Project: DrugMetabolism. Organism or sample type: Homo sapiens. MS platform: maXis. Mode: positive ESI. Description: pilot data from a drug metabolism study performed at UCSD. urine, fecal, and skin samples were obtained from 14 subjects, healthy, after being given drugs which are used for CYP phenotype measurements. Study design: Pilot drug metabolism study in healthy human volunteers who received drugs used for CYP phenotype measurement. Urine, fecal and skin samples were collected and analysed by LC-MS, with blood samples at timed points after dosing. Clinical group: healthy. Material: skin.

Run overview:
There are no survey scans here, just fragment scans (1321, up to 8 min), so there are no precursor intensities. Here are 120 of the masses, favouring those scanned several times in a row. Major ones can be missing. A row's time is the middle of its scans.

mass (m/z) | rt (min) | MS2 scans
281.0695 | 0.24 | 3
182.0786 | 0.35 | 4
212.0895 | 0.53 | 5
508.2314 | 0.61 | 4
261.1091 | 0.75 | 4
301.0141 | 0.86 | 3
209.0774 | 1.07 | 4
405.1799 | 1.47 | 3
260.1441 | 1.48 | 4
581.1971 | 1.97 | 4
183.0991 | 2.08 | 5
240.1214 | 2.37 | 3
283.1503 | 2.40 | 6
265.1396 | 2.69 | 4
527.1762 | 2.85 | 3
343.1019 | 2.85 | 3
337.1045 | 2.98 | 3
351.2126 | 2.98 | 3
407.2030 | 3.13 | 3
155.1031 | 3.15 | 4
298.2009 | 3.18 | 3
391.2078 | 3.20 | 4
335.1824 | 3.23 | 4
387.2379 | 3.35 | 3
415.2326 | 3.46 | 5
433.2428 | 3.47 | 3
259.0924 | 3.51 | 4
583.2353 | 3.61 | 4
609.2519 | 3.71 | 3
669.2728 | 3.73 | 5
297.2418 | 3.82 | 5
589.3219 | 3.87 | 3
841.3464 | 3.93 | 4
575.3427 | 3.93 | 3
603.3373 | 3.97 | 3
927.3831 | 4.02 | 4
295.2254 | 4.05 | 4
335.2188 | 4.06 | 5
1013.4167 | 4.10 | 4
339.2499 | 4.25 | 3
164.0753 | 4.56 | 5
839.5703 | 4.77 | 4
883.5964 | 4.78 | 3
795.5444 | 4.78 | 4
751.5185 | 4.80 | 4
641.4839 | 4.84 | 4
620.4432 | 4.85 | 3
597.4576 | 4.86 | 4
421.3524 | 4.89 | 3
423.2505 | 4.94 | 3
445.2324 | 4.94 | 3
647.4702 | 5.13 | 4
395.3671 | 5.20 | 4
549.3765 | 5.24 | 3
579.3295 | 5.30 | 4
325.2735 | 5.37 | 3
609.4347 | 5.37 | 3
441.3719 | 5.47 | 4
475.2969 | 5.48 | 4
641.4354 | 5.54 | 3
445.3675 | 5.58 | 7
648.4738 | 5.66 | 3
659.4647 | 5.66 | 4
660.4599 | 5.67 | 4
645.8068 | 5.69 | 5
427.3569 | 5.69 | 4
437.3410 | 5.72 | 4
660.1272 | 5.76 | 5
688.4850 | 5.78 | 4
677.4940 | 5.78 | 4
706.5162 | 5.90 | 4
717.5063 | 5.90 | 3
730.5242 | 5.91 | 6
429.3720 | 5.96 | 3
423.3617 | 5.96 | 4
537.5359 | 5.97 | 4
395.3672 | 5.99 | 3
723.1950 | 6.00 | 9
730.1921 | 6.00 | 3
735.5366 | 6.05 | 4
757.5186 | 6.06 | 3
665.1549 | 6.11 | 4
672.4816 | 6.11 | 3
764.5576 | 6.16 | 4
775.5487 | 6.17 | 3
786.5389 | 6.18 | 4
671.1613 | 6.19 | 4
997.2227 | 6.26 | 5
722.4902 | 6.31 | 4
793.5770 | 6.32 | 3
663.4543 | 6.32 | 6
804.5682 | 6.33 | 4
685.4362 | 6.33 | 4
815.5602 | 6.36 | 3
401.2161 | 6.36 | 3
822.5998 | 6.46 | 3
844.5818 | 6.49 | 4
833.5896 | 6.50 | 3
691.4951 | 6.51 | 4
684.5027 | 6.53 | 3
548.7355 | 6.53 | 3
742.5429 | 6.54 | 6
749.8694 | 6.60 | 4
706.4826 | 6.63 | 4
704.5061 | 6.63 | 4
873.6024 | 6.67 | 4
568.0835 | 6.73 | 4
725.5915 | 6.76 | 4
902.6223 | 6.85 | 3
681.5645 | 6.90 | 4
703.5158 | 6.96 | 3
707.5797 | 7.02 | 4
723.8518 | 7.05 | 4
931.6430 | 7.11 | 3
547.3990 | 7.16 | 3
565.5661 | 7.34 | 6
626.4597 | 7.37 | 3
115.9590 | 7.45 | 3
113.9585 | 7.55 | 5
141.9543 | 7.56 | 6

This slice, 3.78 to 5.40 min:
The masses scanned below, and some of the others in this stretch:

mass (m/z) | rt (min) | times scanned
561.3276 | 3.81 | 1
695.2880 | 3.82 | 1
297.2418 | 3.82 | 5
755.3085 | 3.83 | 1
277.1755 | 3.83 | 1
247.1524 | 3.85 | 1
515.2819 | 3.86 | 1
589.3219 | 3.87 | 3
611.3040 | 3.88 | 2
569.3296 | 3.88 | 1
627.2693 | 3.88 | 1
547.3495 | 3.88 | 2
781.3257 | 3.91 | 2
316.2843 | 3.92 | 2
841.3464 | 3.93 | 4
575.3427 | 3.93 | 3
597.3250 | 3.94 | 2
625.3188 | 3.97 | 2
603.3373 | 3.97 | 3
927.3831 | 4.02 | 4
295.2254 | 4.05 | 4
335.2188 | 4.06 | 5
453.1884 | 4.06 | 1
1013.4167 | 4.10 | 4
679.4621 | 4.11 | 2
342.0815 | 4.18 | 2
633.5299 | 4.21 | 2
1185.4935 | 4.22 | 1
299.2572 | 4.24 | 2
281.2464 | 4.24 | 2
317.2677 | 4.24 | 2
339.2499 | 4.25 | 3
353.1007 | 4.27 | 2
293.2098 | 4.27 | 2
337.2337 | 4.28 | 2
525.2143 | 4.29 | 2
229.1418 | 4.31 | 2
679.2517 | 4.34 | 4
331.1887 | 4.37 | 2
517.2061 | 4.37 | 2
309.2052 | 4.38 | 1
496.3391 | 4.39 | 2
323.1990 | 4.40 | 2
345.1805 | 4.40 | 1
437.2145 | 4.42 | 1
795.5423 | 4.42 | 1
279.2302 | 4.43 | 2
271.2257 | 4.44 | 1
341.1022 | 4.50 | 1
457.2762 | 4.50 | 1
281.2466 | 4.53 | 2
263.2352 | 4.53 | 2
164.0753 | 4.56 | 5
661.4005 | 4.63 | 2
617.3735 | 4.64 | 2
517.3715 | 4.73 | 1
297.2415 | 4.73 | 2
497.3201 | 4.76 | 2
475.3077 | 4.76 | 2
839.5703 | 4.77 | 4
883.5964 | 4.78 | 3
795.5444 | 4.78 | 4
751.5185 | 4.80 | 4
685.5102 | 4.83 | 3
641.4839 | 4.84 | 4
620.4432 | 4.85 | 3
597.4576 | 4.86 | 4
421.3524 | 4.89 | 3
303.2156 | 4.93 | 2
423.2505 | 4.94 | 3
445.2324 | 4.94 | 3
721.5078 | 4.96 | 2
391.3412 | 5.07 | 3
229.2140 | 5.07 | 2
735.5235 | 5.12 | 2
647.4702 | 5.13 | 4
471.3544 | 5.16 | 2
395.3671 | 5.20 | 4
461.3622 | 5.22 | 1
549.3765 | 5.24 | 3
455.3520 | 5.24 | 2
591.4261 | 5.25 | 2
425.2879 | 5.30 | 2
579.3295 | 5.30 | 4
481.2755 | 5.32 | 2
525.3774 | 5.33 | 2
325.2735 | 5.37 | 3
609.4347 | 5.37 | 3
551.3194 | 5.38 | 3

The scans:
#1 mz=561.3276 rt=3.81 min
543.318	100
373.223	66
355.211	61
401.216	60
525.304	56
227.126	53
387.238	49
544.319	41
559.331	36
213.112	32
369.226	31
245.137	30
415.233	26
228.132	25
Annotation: Ion formula probably C28H49O11+.
Peaks: 543.318 C28H47O10+ (loss of H2O); 525.304 C28H45O9+ (loss of 2 H2O); 415.233 C21H35O8+; 401.216 C20H33O8+; 387.238 C20H35O7+; 373.223 C19H33O7+; 369.226 C20H33O6+; 355.211 C19H31O6+; 245.137 C12H21O5+; 227.126 C12H19O4+; 213.112 C11H17O4+

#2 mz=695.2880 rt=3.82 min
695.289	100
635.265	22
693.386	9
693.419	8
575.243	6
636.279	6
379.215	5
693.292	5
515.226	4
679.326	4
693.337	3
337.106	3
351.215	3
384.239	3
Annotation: Ion formula probably C32H48NaO15+. Estimated probability 0.63.
Peaks: 695.289 C32H48NaO15+ (precursor); 635.265 C30H44NaO13+ (loss of C2H4O2); 515.226 C26H36NaO9+

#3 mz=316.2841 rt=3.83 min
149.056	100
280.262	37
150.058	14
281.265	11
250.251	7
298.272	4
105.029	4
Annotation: Ion formula probably C18H38NO3+. A better scan would help confirm this. Some main peaks are unassigned, so the spectrum may be mixed.

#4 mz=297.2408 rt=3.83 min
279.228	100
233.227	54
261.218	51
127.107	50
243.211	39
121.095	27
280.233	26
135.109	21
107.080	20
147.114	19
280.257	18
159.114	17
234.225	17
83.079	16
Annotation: Ion formula C18H33O3+; adduct and structure open.

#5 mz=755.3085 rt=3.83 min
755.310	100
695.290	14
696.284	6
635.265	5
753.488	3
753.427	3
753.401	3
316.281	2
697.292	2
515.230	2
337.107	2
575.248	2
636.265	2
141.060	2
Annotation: Ion formula probably C34H52NaO17+. Estimated probability 0.58.

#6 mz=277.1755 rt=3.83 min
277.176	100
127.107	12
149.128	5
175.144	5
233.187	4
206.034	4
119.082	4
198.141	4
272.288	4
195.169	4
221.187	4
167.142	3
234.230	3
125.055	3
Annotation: Ion formula probably C15H26NaO3+. A better scan would help confirm this.

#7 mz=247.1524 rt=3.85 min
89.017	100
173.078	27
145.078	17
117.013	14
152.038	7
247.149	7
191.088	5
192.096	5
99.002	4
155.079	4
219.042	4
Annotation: Ion C12H23O5+, likely [M+H]+ of C12H22O5; structure open. Some main peaks are unassigned, so the spectrum may be mixed.

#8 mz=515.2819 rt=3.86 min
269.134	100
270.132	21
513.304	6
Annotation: Elutes with scan 7, and together they fit one molecule, C12H22O5, as [M+H]+ there and [2M+Na]+ here. Tentatively dibutyl (s)-malate, CCCCOC(=O)CC(O)C(=O)OCCCC (C12H22O5, [2M+Na]+). Another ion of the same compound would help confirm this. Estimated probability 0.70.

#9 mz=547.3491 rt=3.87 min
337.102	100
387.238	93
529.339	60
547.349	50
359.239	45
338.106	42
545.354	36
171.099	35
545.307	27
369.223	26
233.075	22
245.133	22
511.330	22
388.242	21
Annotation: Ion formula probably C28H51O10+. A better scan would help confirm this. Estimated probability 0.76.
Peaks: 547.349 C28H51O10+ (precursor); 529.339 C28H49O9+ (loss of H2O); 511.330 C28H47O8+ (loss of 2 H2O); 387.238 C20H35O7+; 369.223 C20H33O6+; 359.239 C19H35O6+; 245.133 C19H17+; 171.099 C9H15O3+

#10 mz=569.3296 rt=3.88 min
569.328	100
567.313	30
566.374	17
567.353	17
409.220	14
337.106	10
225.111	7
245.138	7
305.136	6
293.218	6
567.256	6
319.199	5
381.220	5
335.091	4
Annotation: Ion formula probably C30H49O10+. A better scan would help confirm this.

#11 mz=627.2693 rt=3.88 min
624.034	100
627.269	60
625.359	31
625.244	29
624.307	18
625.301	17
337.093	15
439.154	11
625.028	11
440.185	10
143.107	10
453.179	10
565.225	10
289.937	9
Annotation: Ion formula probably C36H39N2O8+. Another ion of the same compound would help confirm this. Some main peaks are unassigned, so the spectrum may be mixed.

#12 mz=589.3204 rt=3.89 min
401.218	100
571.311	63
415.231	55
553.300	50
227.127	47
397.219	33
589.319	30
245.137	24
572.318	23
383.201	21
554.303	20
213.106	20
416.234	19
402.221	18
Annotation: Ion formula probably C29H49O12+.
Peaks: 589.319 C29H49O12+ (precursor); 571.311 C29H47O11+ (loss of H2O); 553.300 C29H45O10+ (loss of 2 H2O); 415.231 C21H35O8+; 401.218 C20H33O8+; 397.219 C21H33O7+; 383.201 C20H31O7+; 245.137 C12H21O5+; 227.127 C12H19O4+

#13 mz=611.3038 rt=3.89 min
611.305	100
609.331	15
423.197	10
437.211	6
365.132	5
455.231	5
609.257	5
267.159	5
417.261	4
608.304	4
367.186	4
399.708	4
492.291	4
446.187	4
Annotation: Ion formula C29H48NaO12+; adduct and structure open. Another ion of the same compound would help confirm this.

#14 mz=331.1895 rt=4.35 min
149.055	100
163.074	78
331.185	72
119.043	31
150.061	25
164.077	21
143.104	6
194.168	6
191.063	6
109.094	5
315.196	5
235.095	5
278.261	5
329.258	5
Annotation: Ion formula C20H27O4+; adduct and structure open. A better scan would help confirm this. Some main peaks are unassigned, so the spectrum may be mixed.

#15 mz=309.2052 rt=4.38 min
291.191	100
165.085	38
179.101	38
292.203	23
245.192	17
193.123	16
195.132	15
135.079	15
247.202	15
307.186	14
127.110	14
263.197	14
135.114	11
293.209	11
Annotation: Ion formula probably C18H29O4+. Estimated probability 0.75.
Chance of each structure for C18H28O4 [M+H]+: C=CCC1OC2OC3(C)CCC4C(C)CCC(C1C)C24OO3: 0.16; none of these: 0.84
Peaks: 291.191 C18H27O3+ (loss of H2O); 263.197 C17H27O2+ (loss of CH2O2); 247.202 C17H27O+ (loss of CH2O3); 193.123 C12H17O2+; 135.079 C9H11O+; 127.110 C8H15O+

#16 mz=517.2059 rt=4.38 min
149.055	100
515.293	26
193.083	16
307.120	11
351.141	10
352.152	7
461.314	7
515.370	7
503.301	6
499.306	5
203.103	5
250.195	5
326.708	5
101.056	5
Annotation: Ion formula probably C27H33O10+. A better scan would help confirm this. Some main peaks are unassigned, so the spectrum may be mixed.

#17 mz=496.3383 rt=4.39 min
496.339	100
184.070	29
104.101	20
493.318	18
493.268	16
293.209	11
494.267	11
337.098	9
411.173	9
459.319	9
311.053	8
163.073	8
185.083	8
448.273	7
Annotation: Ion formula C24H51NO7P+; adduct and structure open. A better scan would help confirm this.

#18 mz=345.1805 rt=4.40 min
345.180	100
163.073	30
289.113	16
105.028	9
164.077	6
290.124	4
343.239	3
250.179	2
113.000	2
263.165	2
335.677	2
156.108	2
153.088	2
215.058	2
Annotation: Ion formula probably C19H25N2O4+. A better scan would help confirm this.

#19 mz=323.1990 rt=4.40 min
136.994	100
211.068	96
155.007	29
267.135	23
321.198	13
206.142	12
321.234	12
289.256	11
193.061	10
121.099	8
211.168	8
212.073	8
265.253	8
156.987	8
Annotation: Ion formula probably C15H32O5P+. A better scan would help confirm this. Some main peaks are unassigned, so the spectrum may be mixed.

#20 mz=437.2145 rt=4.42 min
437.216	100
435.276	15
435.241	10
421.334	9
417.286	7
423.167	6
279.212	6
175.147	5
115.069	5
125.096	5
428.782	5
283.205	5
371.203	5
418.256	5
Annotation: No formula scored well. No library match.

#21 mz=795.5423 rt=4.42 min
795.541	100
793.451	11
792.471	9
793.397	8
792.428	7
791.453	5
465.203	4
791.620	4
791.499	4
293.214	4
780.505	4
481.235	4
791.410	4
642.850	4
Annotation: Ion formula probably C39H80NaO14+. Another ion of the same compound would help confirm this.

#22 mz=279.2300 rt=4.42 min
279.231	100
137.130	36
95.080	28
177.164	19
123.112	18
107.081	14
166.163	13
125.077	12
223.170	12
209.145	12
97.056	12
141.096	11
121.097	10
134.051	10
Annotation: Ion formula probably C18H31O2+. Some main peaks are unassigned, so the spectrum may be mixed.

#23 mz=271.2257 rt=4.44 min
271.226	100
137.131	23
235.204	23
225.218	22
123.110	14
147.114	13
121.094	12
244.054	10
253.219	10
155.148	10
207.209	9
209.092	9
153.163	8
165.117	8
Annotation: Ion formula probably C16H31O3+.

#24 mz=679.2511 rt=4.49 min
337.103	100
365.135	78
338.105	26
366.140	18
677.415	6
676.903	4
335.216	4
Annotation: Ion formula probably C38H40NaO10+. Another ion of the same compound would help confirm this. Estimated probability 0.54.

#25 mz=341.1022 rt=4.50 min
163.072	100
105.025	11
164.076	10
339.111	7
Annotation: No formula scored well. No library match.

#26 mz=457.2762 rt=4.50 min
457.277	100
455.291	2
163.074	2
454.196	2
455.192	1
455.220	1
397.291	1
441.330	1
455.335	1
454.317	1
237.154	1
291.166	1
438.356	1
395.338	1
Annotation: Ion formula probably C22H42NaO8+. Another ion of the same compound would help confirm this.

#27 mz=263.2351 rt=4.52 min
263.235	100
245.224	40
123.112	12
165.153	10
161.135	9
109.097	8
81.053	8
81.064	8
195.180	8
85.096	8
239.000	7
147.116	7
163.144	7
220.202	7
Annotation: Ion formula C18H31O+; adduct and structure open. A better scan would help confirm this.

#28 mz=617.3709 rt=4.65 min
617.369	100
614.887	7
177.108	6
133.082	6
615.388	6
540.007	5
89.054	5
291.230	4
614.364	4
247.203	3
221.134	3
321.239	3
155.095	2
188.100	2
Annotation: Ion formula probably C28H57O14+. A better scan would help confirm this.

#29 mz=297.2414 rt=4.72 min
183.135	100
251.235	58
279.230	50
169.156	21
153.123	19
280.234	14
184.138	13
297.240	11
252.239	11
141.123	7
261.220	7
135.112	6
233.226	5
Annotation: Ion C18H33O3+, likely [M+H]+ of C18H32O3; structure open. Estimated probability 0.85.
Peaks: 297.240 C18H33O3+ (precursor); 279.230 C18H31O2+ (loss of H2O); 261.220 C18H29O+ (loss of 2 H2O); 251.235 C17H31O+ (loss of CH2O2); 233.226 C17H29+ (loss of CH2O2 + H2O); 183.135 C11H19O2+

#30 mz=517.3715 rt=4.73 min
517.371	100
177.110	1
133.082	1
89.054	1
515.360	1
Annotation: Ion formula probably C28H53O8+.

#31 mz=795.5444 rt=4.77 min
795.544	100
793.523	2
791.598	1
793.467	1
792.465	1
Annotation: Ion formula probably C39H80NaO14+. Another ion of the same compound would help confirm this.

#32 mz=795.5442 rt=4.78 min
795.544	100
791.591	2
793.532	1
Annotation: Ion formula probably C39H80NaO14+. Another ion of the same compound would help confirm this.

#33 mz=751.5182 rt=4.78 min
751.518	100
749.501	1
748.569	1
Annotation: Ion formula C37H76NaO13+; adduct and structure open. Another ion of the same compound would help confirm this.

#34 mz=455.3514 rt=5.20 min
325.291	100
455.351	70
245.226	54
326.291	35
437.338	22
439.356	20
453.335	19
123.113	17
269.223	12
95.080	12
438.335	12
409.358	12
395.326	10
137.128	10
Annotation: Ion formula C30H47O3+; adduct and structure open. Estimated probability 0.96.
Peaks: 455.351 C30H47O3+ (precursor); 437.338 C30H45O2+ (loss of H2O); 395.326 C28H43O+ (loss of C2H4O2); 325.291 C24H37+; 269.223 C20H29+; 245.226 C18H29+

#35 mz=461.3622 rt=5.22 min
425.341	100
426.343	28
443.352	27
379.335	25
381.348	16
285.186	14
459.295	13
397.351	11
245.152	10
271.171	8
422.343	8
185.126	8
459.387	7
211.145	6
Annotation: Ion formula C29H49O4+; adduct and structure open. Estimated probability 0.93.
Peaks: 443.352 C29H47O3+ (loss of H2O); 425.341 C29H45O2+ (loss of 2 H2O); 381.348 C28H45+ (loss of CH4O4); 379.335 C28H43+; 245.152 C16H21O2+; 211.145 C16H19+

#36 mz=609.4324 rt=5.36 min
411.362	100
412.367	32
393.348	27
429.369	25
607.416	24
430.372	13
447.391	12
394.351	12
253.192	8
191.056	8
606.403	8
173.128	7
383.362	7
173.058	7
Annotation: Ion formula probably C35H61O8+. Estimated probability 0.73.
Peaks: 429.369 C29H49O2+; 411.362 C29H47O+; 383.362 C28H47+; 253.192 C19H25+; 173.058 C11H9O2+

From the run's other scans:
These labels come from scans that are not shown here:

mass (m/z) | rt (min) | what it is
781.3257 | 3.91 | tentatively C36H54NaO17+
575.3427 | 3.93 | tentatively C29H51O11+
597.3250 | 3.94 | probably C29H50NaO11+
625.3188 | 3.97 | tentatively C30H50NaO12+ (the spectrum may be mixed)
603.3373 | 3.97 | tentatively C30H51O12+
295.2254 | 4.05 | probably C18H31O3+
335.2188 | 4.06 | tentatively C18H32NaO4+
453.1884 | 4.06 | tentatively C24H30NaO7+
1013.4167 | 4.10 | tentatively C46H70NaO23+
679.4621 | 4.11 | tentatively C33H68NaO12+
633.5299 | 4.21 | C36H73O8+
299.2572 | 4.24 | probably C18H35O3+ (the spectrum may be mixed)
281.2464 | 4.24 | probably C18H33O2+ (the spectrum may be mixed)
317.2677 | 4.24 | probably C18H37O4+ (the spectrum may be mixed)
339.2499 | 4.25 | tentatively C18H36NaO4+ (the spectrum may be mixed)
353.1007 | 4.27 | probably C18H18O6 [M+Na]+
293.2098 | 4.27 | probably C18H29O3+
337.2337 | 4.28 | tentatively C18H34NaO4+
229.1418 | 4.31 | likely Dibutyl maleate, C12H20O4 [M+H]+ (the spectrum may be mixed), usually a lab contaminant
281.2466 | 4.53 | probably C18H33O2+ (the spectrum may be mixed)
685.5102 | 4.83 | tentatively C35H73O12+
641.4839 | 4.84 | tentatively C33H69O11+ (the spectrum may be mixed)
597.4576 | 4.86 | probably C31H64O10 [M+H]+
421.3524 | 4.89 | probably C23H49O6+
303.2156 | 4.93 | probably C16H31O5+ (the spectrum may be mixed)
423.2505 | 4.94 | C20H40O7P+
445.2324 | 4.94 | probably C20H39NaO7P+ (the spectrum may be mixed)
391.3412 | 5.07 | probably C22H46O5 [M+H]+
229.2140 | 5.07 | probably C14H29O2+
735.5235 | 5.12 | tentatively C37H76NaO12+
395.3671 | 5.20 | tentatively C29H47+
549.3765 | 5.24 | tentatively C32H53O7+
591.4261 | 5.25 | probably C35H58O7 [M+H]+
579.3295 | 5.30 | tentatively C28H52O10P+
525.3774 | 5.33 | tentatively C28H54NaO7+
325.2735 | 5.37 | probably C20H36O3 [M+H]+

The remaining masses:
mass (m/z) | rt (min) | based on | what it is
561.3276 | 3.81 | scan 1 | tentatively C28H49O11+
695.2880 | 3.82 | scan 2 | tentatively C32H48NaO15+
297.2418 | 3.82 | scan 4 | probably C18H33O3+
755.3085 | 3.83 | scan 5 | tentatively C34H52NaO17+
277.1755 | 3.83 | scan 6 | tentatively C15H26NaO3+
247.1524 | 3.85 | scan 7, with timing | probably [M+H]+ of the molecule that gives 515.2819 (tentatively dibutyl (s)-malate), usually a lab contaminant
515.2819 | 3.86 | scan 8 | tentatively dibutyl (s)-malate, C12H22O5 [2M+Na]+, usually a lab contaminant
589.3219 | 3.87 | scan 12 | tentatively C29H49O12+
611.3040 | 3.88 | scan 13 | probably C29H48NaO12+
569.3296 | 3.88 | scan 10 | tentatively C30H49O10+
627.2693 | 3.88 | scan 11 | tentatively C36H39N2O8+ (the spectrum may be mixed)
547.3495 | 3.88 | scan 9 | tentatively C28H51O10+
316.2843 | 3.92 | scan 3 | tentatively C18H38NO3+ (the spectrum may be mixed)
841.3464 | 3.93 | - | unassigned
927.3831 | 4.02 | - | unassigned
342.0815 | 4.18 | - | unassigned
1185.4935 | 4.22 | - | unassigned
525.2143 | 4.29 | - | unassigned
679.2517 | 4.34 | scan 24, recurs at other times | tentatively C38H40NaO10+ (perhaps background, or a peak's tail)
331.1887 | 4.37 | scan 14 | probably C20H27O4+ (the spectrum may be mixed)
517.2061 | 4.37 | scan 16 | tentatively C27H33O10+ (the spectrum may be mixed)
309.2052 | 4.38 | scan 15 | tentatively C18H29O4+
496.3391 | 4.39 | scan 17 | probably C24H51NO7P+
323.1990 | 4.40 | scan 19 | tentatively C15H32O5P+ (the spectrum may be mixed)
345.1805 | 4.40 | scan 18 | tentatively C19H25N2O4+
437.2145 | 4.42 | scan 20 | unassigned
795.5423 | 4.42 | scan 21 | tentatively C39H80NaO14+
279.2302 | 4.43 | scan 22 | tentatively C18H31O2+ (the spectrum may be mixed)
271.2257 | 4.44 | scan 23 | tentatively C16H31O3+
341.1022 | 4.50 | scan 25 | unassigned
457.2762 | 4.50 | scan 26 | tentatively C22H42NaO8+
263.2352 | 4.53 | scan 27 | probably C18H31O+
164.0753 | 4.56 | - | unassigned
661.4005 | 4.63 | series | probably a PEG-type polymer or detergent, one of a series 44.026 Da apart in neutral mass
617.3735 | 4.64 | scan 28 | tentatively C28H57O14+, in a PEG-type series, so probably a contaminant
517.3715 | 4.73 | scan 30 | tentatively C28H53O8+
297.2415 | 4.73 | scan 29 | probably C18H32O3 [M+H]+
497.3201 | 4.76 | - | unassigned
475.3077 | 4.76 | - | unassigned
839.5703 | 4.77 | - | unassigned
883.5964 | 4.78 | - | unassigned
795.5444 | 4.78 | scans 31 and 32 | tentatively C39H80NaO14+
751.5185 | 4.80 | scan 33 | probably C37H76NaO13+
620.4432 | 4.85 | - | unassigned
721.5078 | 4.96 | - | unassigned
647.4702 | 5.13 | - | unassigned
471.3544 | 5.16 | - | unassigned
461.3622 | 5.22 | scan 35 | C29H49O4+
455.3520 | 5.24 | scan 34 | C30H47O3+
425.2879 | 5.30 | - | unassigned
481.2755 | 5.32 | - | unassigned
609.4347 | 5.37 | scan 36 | tentatively C35H61O8+
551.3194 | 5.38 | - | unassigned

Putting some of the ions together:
- At 3.86 min, 2 masses probably come from one molecule, tentatively dibutyl (s)-malate (C12H22O5), usually a lab contaminant: 515.2819 [2M+Na]+ and 247.1524 [M+H]+.